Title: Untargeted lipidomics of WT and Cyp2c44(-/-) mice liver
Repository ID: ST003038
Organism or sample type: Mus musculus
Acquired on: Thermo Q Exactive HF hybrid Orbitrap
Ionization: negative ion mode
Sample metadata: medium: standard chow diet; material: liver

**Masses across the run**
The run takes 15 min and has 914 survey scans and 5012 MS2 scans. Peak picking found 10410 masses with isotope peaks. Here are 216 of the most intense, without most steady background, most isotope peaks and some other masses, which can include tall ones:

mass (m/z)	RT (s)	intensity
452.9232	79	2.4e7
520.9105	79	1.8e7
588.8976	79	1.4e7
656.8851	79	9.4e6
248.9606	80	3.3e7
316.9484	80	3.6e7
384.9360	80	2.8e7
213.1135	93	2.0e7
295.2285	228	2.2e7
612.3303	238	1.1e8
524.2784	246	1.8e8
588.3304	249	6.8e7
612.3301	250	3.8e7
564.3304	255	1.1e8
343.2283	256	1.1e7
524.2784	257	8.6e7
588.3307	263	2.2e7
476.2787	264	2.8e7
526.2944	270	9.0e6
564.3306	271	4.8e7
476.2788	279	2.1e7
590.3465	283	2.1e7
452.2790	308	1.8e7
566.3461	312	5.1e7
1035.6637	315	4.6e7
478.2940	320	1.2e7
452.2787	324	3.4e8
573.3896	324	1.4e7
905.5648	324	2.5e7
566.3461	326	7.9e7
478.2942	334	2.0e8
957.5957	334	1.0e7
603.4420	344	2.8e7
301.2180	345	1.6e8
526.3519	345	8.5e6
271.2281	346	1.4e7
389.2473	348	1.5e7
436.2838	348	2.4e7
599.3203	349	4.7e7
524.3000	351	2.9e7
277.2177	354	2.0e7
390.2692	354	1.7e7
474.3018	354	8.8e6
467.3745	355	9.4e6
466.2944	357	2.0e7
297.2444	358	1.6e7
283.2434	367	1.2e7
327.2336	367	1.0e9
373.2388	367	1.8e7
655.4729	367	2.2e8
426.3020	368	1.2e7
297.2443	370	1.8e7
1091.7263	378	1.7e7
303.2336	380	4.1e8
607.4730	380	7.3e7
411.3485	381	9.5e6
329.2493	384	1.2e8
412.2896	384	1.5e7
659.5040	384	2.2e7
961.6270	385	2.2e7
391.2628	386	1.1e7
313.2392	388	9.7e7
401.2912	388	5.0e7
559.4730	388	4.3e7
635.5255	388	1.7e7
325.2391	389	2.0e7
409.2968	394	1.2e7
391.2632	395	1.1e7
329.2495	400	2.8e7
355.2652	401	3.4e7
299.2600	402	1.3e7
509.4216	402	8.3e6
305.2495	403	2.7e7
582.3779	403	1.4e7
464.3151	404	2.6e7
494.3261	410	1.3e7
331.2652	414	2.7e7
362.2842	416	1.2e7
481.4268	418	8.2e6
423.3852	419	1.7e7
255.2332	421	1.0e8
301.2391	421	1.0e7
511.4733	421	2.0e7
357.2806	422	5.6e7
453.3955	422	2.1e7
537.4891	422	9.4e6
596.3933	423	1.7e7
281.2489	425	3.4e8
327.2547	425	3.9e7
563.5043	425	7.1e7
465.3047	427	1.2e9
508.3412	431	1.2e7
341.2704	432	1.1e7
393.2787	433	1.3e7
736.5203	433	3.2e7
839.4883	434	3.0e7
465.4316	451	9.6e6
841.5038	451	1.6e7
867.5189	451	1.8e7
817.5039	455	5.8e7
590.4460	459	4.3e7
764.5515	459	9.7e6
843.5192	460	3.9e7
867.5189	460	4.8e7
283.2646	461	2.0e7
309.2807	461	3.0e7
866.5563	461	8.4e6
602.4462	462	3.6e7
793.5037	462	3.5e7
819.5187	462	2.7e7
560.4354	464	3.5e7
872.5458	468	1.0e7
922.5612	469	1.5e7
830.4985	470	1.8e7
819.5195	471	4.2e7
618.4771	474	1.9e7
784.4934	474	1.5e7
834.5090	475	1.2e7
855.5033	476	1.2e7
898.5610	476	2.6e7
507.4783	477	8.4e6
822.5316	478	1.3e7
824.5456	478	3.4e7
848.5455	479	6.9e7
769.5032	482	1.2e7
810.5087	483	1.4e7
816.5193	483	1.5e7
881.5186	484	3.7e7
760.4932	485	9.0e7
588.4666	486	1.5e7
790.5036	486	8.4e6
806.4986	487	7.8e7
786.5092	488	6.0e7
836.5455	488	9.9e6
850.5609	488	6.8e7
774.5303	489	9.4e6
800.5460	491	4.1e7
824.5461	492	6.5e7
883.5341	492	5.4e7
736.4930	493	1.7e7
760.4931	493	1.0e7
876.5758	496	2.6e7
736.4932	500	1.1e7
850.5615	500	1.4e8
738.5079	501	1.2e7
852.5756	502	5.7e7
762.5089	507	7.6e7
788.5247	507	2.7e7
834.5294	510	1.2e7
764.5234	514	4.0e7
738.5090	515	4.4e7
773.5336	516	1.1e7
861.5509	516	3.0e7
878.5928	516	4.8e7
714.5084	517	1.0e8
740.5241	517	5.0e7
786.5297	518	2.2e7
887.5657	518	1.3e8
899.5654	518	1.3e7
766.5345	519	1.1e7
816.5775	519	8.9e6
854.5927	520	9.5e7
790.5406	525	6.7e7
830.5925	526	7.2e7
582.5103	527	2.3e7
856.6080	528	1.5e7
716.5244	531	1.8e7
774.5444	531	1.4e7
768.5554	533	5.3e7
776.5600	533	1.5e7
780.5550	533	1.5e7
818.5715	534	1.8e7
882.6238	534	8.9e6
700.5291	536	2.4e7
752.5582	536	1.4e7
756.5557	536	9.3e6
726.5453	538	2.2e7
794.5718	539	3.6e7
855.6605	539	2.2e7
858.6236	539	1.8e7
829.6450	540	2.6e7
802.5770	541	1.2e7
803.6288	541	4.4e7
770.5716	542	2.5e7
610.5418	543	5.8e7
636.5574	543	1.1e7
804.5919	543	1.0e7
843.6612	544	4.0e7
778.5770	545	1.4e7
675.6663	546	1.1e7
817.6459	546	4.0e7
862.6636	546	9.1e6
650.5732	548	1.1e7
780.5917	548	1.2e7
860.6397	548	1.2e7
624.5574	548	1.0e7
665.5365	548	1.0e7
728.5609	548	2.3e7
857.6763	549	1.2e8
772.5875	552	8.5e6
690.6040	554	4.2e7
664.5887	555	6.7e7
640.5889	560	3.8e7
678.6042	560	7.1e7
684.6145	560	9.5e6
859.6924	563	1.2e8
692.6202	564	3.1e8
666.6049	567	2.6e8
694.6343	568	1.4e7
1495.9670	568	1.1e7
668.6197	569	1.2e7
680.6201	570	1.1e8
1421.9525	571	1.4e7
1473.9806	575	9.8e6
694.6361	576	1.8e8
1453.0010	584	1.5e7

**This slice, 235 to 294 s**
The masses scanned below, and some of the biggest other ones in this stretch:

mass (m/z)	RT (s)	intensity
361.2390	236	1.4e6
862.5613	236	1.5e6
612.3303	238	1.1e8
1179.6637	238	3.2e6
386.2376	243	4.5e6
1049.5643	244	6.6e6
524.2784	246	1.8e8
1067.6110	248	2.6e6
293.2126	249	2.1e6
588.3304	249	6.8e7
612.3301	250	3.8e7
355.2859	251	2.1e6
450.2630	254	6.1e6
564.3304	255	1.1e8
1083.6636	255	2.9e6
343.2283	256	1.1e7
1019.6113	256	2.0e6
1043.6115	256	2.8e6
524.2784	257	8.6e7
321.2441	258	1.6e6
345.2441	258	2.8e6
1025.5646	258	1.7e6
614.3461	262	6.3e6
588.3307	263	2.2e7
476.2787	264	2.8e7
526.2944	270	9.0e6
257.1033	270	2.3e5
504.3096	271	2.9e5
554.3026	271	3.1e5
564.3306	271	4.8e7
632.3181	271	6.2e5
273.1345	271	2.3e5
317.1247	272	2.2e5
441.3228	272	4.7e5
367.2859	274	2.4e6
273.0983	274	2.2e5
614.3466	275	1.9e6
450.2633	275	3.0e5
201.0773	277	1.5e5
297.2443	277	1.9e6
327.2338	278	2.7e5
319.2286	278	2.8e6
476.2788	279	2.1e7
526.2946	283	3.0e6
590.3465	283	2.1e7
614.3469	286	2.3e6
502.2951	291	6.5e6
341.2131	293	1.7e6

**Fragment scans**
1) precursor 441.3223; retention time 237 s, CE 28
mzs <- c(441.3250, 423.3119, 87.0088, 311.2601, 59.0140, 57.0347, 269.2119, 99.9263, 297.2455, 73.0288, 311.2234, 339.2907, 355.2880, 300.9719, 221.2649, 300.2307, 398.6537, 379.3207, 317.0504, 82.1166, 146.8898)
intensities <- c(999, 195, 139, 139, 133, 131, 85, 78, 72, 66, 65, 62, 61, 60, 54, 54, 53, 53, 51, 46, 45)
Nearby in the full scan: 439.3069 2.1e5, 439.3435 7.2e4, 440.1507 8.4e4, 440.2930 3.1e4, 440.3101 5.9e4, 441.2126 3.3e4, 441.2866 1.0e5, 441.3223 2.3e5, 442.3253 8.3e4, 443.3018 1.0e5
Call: Best ion formula, uncertain: C25H45O6-. Confidence 0.75.
Assigned peaks:
- 57.0347 = C3H5O-
- 59.0140 = C2H3O2-
- 73.0288 = C3H5O2-
- 87.0088 = C3H3O3-
- 269.2119 = C16H29O3-
- 311.2234 = C18H31O4-
- 311.2601 = C19H35O3-
- 339.2907 = C21H39O3-
- 379.3207 = C24H43O3- (loss of CH2O3)
- 423.3119 = C25H43O5- (loss of H2O)
- 441.3250 = precursor

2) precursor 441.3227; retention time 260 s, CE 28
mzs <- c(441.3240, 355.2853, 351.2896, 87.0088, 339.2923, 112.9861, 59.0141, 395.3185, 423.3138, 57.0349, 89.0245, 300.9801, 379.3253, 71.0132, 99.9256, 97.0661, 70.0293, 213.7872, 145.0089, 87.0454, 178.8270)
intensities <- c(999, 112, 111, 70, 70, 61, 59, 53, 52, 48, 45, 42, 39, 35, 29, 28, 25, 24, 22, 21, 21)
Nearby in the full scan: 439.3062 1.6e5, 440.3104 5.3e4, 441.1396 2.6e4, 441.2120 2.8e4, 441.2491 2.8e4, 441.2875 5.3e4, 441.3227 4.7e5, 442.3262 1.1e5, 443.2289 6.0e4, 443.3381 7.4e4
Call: Composition C25H45O6-; not identified further. Confidence 0.98.
Assigned peaks:
- 57.0349 = C3H5O-
- 59.0141 = C2H3O2-
- 71.0132 = C3H3O2-
- 87.0088 = C3H3O3-
- 87.0454 = C4H7O2-
- 89.0245 = C3H5O3-
- 97.0661 = C6H9O-
- 339.2923 = C21H39O3-
- 351.2896 = C22H39O3- (loss of C3H6O3)
- 355.2853 = C21H39O4- (loss of C4H6O2)
- 395.3185 = C24H43O4- (loss of CH2O2)
- 423.3138 = C25H43O5- (loss of H2O)
- 441.3240 = precursor

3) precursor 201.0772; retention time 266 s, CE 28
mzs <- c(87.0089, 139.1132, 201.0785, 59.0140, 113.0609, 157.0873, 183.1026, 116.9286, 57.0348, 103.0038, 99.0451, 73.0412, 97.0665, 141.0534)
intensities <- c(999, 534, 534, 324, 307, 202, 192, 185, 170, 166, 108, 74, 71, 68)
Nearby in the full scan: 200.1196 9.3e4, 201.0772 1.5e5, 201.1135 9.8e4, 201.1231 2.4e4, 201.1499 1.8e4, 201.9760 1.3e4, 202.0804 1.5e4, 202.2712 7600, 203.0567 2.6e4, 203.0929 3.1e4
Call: Best ion formula, uncertain: C9H13O5-. This scan alone may not settle the call. Confidence 0.83.
Assigned peaks:
- 57.0348 = C3H5O-
- 59.0140 = C2H3O2-
- 87.0089 = C3H3O3-
- 97.0665 = C6H9O-
- 99.0451 = C5H7O2-
- 103.0038 = C3H3O4- (loss of C6H10O)
- 113.0609 = C6H9O2- (loss of C3H4O3)
- 157.0873 = C8H13O3- (loss of CO2)
- 201.0785 = precursor

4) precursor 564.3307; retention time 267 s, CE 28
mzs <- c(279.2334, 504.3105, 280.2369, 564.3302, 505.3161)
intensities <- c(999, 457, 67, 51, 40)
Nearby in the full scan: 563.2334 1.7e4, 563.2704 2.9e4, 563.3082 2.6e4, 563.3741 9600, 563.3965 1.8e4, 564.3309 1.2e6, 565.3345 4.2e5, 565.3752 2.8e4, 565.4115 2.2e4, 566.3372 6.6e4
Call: Lipid: LPC 18:2 (C26H50NO7P, [M+HCOO]-). The chain is known only by its carbons and double bonds.
Assigned peaks:
- 279.2334 = C18H31O2-
- 504.3105 = C25H47NO7P- (loss of C2H4O2)
- 564.3302 = precursor

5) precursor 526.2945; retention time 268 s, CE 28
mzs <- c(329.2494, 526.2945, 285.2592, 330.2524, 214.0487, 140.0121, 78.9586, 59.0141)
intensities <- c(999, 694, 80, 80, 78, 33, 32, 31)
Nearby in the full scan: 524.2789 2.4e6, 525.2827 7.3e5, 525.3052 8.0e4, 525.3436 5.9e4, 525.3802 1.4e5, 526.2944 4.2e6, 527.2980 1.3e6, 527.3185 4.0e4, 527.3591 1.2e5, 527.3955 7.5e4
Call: Fragments are those of a lysophosphatidylethanolamine. Mass fits LPE 22:5, C27H46NO7P, as [M-H]-.
Assigned peaks:
- 214.0487 = C5H13NO6P-
- 285.2592 = C21H33-
- 329.2494 = C22H33O2-
- 526.2945 = precursor

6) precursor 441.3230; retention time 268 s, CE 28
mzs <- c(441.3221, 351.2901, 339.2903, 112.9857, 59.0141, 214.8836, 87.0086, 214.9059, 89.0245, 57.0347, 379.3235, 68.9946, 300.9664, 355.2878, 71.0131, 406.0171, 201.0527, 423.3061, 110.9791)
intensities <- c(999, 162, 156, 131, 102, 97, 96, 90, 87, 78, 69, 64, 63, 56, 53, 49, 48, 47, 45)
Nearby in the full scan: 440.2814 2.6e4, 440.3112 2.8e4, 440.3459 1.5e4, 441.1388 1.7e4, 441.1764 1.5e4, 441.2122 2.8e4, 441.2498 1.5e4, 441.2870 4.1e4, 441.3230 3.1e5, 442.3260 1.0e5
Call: Composition C25H45O6-; not identified further. This scan alone may not settle the call. Confidence 0.96.
Assigned peaks:
- 57.0347 = C3H5O-
- 59.0141 = C2H3O2-
- 71.0131 = C3H3O2-
- 87.0086 = C3H3O3-
- 89.0245 = C3H5O3-
- 339.2903 = C21H39O3-
- 351.2901 = C22H39O3- (loss of C3H6O3)
- 379.3235 = C24H43O3- (loss of CH2O3)
- 441.3221 = precursor

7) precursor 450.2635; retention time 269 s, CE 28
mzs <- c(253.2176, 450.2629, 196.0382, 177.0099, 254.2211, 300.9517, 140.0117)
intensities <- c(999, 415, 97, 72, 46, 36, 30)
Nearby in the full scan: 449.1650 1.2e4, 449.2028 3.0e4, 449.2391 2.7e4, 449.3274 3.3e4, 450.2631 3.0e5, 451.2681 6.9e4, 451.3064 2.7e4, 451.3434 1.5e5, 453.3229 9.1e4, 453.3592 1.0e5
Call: lysophosphatidylethanolamine; LPE 16:1; C21H42NO7P; [M-H]-.
Assigned peaks:
- 196.0382 = C5H11NO5P-
- 253.2176 = C16H29O2-
- 450.2629 = precursor

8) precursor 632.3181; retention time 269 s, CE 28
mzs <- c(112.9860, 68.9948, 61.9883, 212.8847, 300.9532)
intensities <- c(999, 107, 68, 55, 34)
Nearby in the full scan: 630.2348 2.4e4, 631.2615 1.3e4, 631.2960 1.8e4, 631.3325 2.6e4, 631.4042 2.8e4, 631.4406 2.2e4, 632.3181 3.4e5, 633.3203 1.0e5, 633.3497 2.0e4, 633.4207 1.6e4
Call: Comes out with scan 4, and together they fit one molecule, C26H50NO7P, as [M+HCOO]- there and [M+HCOO+HCOONa]- here. That would make the ion C28H52NNaO11P-.
Assigned peaks:
- 112.9860 = C2H2NaO4-

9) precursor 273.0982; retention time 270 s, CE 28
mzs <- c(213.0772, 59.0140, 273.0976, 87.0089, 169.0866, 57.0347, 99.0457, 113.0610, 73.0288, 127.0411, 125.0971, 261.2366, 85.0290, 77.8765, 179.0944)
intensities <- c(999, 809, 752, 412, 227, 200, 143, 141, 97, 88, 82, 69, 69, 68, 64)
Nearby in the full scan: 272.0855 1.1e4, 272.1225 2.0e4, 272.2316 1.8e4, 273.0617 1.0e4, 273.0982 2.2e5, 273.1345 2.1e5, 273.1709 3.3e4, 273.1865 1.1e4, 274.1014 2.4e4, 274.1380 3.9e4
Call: Composition C12H17O7-; not identified further. Confidence 0.99.
Assigned peaks:
- 57.0347 = C3H5O-
- 59.0140 = C2H3O2-
- 73.0288 = C3H5O2-
- 85.0290 = C4H5O2-
- 87.0089 = C3H3O3-
- 99.0457 = C5H7O2-
- 113.0610 = C6H9O2-
- 125.0971 = C8H13O-
- 127.0411 = C6H7O3-
- 169.0866 = C9H13O3-
- 213.0772 = C10H13O5- (loss of C2H4O2)
- 273.0976 = precursor

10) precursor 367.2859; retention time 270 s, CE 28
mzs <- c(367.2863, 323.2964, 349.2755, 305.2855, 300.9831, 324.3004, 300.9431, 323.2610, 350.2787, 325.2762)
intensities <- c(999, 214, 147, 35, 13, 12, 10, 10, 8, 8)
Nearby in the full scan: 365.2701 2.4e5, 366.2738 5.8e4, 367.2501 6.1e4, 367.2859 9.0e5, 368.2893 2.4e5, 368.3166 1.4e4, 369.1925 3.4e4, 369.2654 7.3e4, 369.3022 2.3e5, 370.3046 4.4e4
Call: Likely formula C22H40O4 ([M-H]-, ion C22H39O4-). Confidence 0.98.
Assigned peaks:
- 305.2855 = C21H37O- (loss of CH2O3)
- 323.2610 = C20H35O3- (loss of C2H4O)
- 323.2964 = C21H39O2- (loss of CO2)
- 349.2755 = C22H37O3- (loss of H2O)
- 367.2863 = precursor

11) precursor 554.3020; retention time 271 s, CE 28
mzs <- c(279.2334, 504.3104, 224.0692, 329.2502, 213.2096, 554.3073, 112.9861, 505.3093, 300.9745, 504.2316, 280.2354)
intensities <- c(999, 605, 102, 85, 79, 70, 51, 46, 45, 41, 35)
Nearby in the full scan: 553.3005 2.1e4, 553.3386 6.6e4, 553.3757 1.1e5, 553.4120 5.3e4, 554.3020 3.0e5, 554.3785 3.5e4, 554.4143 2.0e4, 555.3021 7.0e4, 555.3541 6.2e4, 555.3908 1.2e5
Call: Elutes with scan 4, and together they fit one molecule, C26H50NO7P, as [M+HCOO]- there and [M+Cl]- here. Tentatively the lipid LPC 18:2 (C26H50NO7P, [M+Cl]-). Confidence 0.69.
Assigned peaks:
- 279.2334 = C18H31O2-
- 554.3073 = precursor

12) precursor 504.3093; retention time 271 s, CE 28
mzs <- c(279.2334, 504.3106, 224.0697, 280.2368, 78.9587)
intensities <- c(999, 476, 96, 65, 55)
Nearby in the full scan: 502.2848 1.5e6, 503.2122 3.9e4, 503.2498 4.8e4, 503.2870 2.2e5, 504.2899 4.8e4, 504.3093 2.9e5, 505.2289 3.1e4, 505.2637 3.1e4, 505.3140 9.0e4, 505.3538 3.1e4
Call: Elutes with scan 4, which has this ion among its fragments, so it may be a piece formed before the scan. Going by this scan only: Likely formula C25H48NO7P ([M-H]-, ion C25H47NO7P-). Confidence 0.99.
Assigned peaks:
- 78.9587 = O3P-
- 224.0697 = C7H15NO5P-
- 279.2334 = C18H31O2-
- 504.3106 = precursor
Candidates for C25H48NO7P [M-H]-, with the chance of each:
- CCCCCC=CCC=CCCCCCCCC(=O)OCC(O)COP(=O)(O)OCCN(C)C (in silico) (0.13)
- CCCCCC=CCC=CCCCCCCCC(=O)OC(CO)COP(=O)(O)OCCN(C)C (0.13)
- other (0.74)

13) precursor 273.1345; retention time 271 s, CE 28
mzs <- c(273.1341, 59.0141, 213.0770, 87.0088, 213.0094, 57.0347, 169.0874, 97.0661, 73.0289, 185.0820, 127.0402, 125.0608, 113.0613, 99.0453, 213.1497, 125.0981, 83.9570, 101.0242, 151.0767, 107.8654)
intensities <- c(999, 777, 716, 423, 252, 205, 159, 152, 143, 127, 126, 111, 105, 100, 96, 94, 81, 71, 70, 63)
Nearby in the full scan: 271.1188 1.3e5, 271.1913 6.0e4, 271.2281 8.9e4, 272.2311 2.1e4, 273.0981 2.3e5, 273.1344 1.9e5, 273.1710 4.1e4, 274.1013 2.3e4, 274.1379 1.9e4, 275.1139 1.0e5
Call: Composition C13H21O6-; not identified further. Confidence 1.00.
Assigned peaks:
- 57.0347 = C3H5O-
- 59.0141 = C2H3O2-
- 73.0289 = C3H5O2-
- 87.0088 = C3H3O3-
- 97.0661 = C6H9O-
- 99.0453 = C5H7O2-
- 101.0242 = C4H5O3-
- 113.0613 = C6H9O2-
- 125.0608 = C7H9O2-
- 125.0981 = C8H13O-
- 127.0402 = C6H7O3-
- 151.0767 = C9H11O2-
- 169.0874 = C9H13O3-
- 185.0820 = C9H13O4- (loss of C4H8O2)
- 213.0770 = C10H13O5- (loss of C3H8O)
- 273.1341 = precursor

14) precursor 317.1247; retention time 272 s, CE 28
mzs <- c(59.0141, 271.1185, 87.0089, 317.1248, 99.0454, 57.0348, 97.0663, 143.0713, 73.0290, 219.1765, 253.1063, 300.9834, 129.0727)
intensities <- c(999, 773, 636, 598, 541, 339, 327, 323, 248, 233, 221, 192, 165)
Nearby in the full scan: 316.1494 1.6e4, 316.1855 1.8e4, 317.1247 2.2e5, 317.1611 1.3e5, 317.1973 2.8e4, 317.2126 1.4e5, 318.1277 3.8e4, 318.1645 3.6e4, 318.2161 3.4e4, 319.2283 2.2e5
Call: Composition C14H21O8-; not identified further. Confidence 0.94.
Assigned peaks:
- 57.0348 = C3H5O-
- 59.0141 = C2H3O2-
- 73.0290 = C3H5O2-
- 87.0089 = C3H3O3-
- 97.0663 = C6H9O-
- 99.0454 = C5H7O2-
- 143.0713 = C7H11O3-
- 271.1185 = C13H19O6- (loss of CH2O2)
- 317.1248 = precursor

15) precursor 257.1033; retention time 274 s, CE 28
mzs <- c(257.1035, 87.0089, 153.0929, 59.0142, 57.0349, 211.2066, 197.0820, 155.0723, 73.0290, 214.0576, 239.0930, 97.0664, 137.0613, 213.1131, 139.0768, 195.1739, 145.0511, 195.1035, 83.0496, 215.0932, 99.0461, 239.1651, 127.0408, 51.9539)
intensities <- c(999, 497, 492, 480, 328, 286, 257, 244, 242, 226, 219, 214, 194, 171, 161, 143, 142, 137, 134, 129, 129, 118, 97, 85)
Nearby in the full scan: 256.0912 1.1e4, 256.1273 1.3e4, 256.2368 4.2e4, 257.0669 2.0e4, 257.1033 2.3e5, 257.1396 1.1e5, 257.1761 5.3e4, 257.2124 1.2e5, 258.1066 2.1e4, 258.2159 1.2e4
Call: Composition C12H17O6-; not identified further. Confidence 0.99.
Assigned peaks:
- 57.0349 = C3H5O-
- 59.0142 = C2H3O2-
- 73.0290 = C3H5O2-
- 83.0496 = C5H7O-
- 87.0089 = C3H3O3-
- 97.0664 = C6H9O-
- 99.0461 = C5H7O2-
- 127.0408 = C6H7O3-
- 137.0613 = C8H9O2-
- 139.0768 = C8H11O2-
- 145.0511 = C6H9O4-
- 153.0929 = C9H13O2-
- 155.0723 = C8H11O3-
- 195.1035 = C11H15O3- (loss of CH2O3)
- 197.0820 = C10H13O4- (loss of C2H4O2)
- 213.1131 = C11H17O4- (loss of CO2)
- 215.0932 = C10H15O5- (loss of C2H2O)
- 239.0930 = C12H15O5- (loss of H2O)
- 257.1035 = precursor

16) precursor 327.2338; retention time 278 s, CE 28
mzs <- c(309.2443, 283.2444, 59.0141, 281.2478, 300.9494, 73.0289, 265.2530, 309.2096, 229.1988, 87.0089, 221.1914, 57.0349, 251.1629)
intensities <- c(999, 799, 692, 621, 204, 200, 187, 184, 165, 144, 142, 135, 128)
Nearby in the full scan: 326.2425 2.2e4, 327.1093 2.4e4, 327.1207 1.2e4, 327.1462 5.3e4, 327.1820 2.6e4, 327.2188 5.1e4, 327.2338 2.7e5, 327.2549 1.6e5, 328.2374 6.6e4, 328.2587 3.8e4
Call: Best ion formula, uncertain: C22H31O2-. The spectrum may be mixed.

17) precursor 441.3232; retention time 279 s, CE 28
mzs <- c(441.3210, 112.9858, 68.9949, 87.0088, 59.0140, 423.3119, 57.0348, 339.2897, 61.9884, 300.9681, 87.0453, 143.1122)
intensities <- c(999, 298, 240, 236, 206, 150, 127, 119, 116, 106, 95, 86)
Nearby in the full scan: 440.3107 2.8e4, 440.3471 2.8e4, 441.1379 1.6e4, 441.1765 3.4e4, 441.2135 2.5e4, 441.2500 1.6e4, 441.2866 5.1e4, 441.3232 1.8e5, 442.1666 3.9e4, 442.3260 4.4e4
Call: Best ion formula, uncertain: C25H45O6-. Another ion of the same compound would help confirm this. Confidence 0.86.
Assigned peaks:
- 57.0348 = C3H5O-
- 59.0140 = C2H3O2-
- 87.0088 = C3H3O3-
- 87.0453 = C4H7O2-
- 339.2897 = C21H39O3-
- 423.3119 = C25H43O5- (loss of H2O)
- 441.3210 = precursor

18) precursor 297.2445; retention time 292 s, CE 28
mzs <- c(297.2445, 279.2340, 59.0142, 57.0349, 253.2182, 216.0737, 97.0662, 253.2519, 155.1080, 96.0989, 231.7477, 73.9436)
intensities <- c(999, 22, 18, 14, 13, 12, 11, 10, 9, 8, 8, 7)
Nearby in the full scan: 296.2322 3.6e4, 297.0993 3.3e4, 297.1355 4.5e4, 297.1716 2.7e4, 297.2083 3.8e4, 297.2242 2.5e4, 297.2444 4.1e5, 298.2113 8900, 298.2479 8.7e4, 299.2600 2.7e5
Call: Composition C18H33O3-; not identified further. Confidence 1.00.
Assigned peaks:
- 57.0349 = C3H5O-
- 59.0142 = C2H3O2-
- 97.0662 = C6H9O-
- 155.1080 = C9H15O2-
- 253.2182 = C16H29O2- (loss of C2H4O)
- 279.2340 = C18H31O2- (loss of H2O)
- 297.2445 = precursor

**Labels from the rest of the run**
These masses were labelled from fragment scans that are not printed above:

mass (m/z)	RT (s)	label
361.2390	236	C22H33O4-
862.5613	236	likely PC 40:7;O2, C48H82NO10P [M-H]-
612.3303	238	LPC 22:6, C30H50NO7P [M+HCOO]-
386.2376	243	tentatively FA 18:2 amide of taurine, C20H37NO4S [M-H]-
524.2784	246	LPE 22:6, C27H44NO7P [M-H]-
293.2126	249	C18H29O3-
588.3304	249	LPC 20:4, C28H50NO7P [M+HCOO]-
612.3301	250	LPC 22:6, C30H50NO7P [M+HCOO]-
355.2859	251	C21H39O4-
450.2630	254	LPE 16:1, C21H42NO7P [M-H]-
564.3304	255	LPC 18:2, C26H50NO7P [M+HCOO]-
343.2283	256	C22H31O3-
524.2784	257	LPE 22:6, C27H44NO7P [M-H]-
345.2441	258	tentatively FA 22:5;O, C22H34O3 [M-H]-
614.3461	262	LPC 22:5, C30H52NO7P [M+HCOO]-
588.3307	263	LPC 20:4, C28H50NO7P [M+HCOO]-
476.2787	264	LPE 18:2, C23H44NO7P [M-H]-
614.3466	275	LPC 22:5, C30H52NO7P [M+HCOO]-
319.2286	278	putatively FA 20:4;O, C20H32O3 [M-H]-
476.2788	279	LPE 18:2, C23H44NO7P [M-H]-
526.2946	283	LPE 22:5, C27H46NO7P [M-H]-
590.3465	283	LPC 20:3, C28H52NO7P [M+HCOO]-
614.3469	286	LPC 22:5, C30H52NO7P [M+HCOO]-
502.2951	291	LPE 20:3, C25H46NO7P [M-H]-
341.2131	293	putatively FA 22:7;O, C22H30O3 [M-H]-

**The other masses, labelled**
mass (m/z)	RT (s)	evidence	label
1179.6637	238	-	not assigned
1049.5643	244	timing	probably [2M-H]- of the molecule that gives 524.2784 (LPE 22:6)
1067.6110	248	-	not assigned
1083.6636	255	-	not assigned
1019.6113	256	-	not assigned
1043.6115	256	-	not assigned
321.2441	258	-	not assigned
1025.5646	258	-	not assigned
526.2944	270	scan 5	LPE 22:5, C27H46NO7P [M-H]-
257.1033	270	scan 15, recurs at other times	C12H17O6- (perhaps background, or a peak's tail)
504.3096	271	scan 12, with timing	C25H47NO7P-, probably an in-source fragment of the molecule that gives 564.3306 (LPC 18:2)
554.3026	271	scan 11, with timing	probably [M+Cl]- of the molecule that gives 564.3306 (LPC 18:2)
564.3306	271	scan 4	LPC 18:2, C26H50NO7P [M+HCOO]-
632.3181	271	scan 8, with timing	probably [M+HCOO+HCOONa]- of the molecule that gives 564.3306 (LPC 18:2)
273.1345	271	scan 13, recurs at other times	C13H21O6- (perhaps background, or a peak's tail)
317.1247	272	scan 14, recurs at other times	C14H21O8- (perhaps background, or a peak's tail)
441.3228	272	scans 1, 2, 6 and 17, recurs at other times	tentatively C25H45O6- (perhaps background, or a peak's tail)
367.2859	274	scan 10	probably C22H40O4 [M-H]-
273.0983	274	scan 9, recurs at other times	C12H17O7- (perhaps background, or a peak's tail)
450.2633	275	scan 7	LPE 16:1, C21H42NO7P [M-H]-
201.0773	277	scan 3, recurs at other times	tentatively C9H13O5- (perhaps background, or a peak's tail)
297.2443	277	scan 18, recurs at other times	C18H33O3- (perhaps background, or a peak's tail)
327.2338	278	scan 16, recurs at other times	tentatively C22H31O2- (the spectrum may be mixed) (perhaps background, or a peak's tail)

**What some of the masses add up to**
- At 246 s, 2 masses probably come from one molecule, LPE 22:6 (C27H44NO7P): 524.2784 [M-H]- and 1049.5643 [2M-H]-.
- At 271 s, 4 masses probably come from one molecule, LPC 18:2 (C26H50NO7P): 564.3306 [M+HCOO]-, 554.3026 [M+Cl]-, 632.3181 [M+HCOO+HCOONa]- and 504.3096 fragment.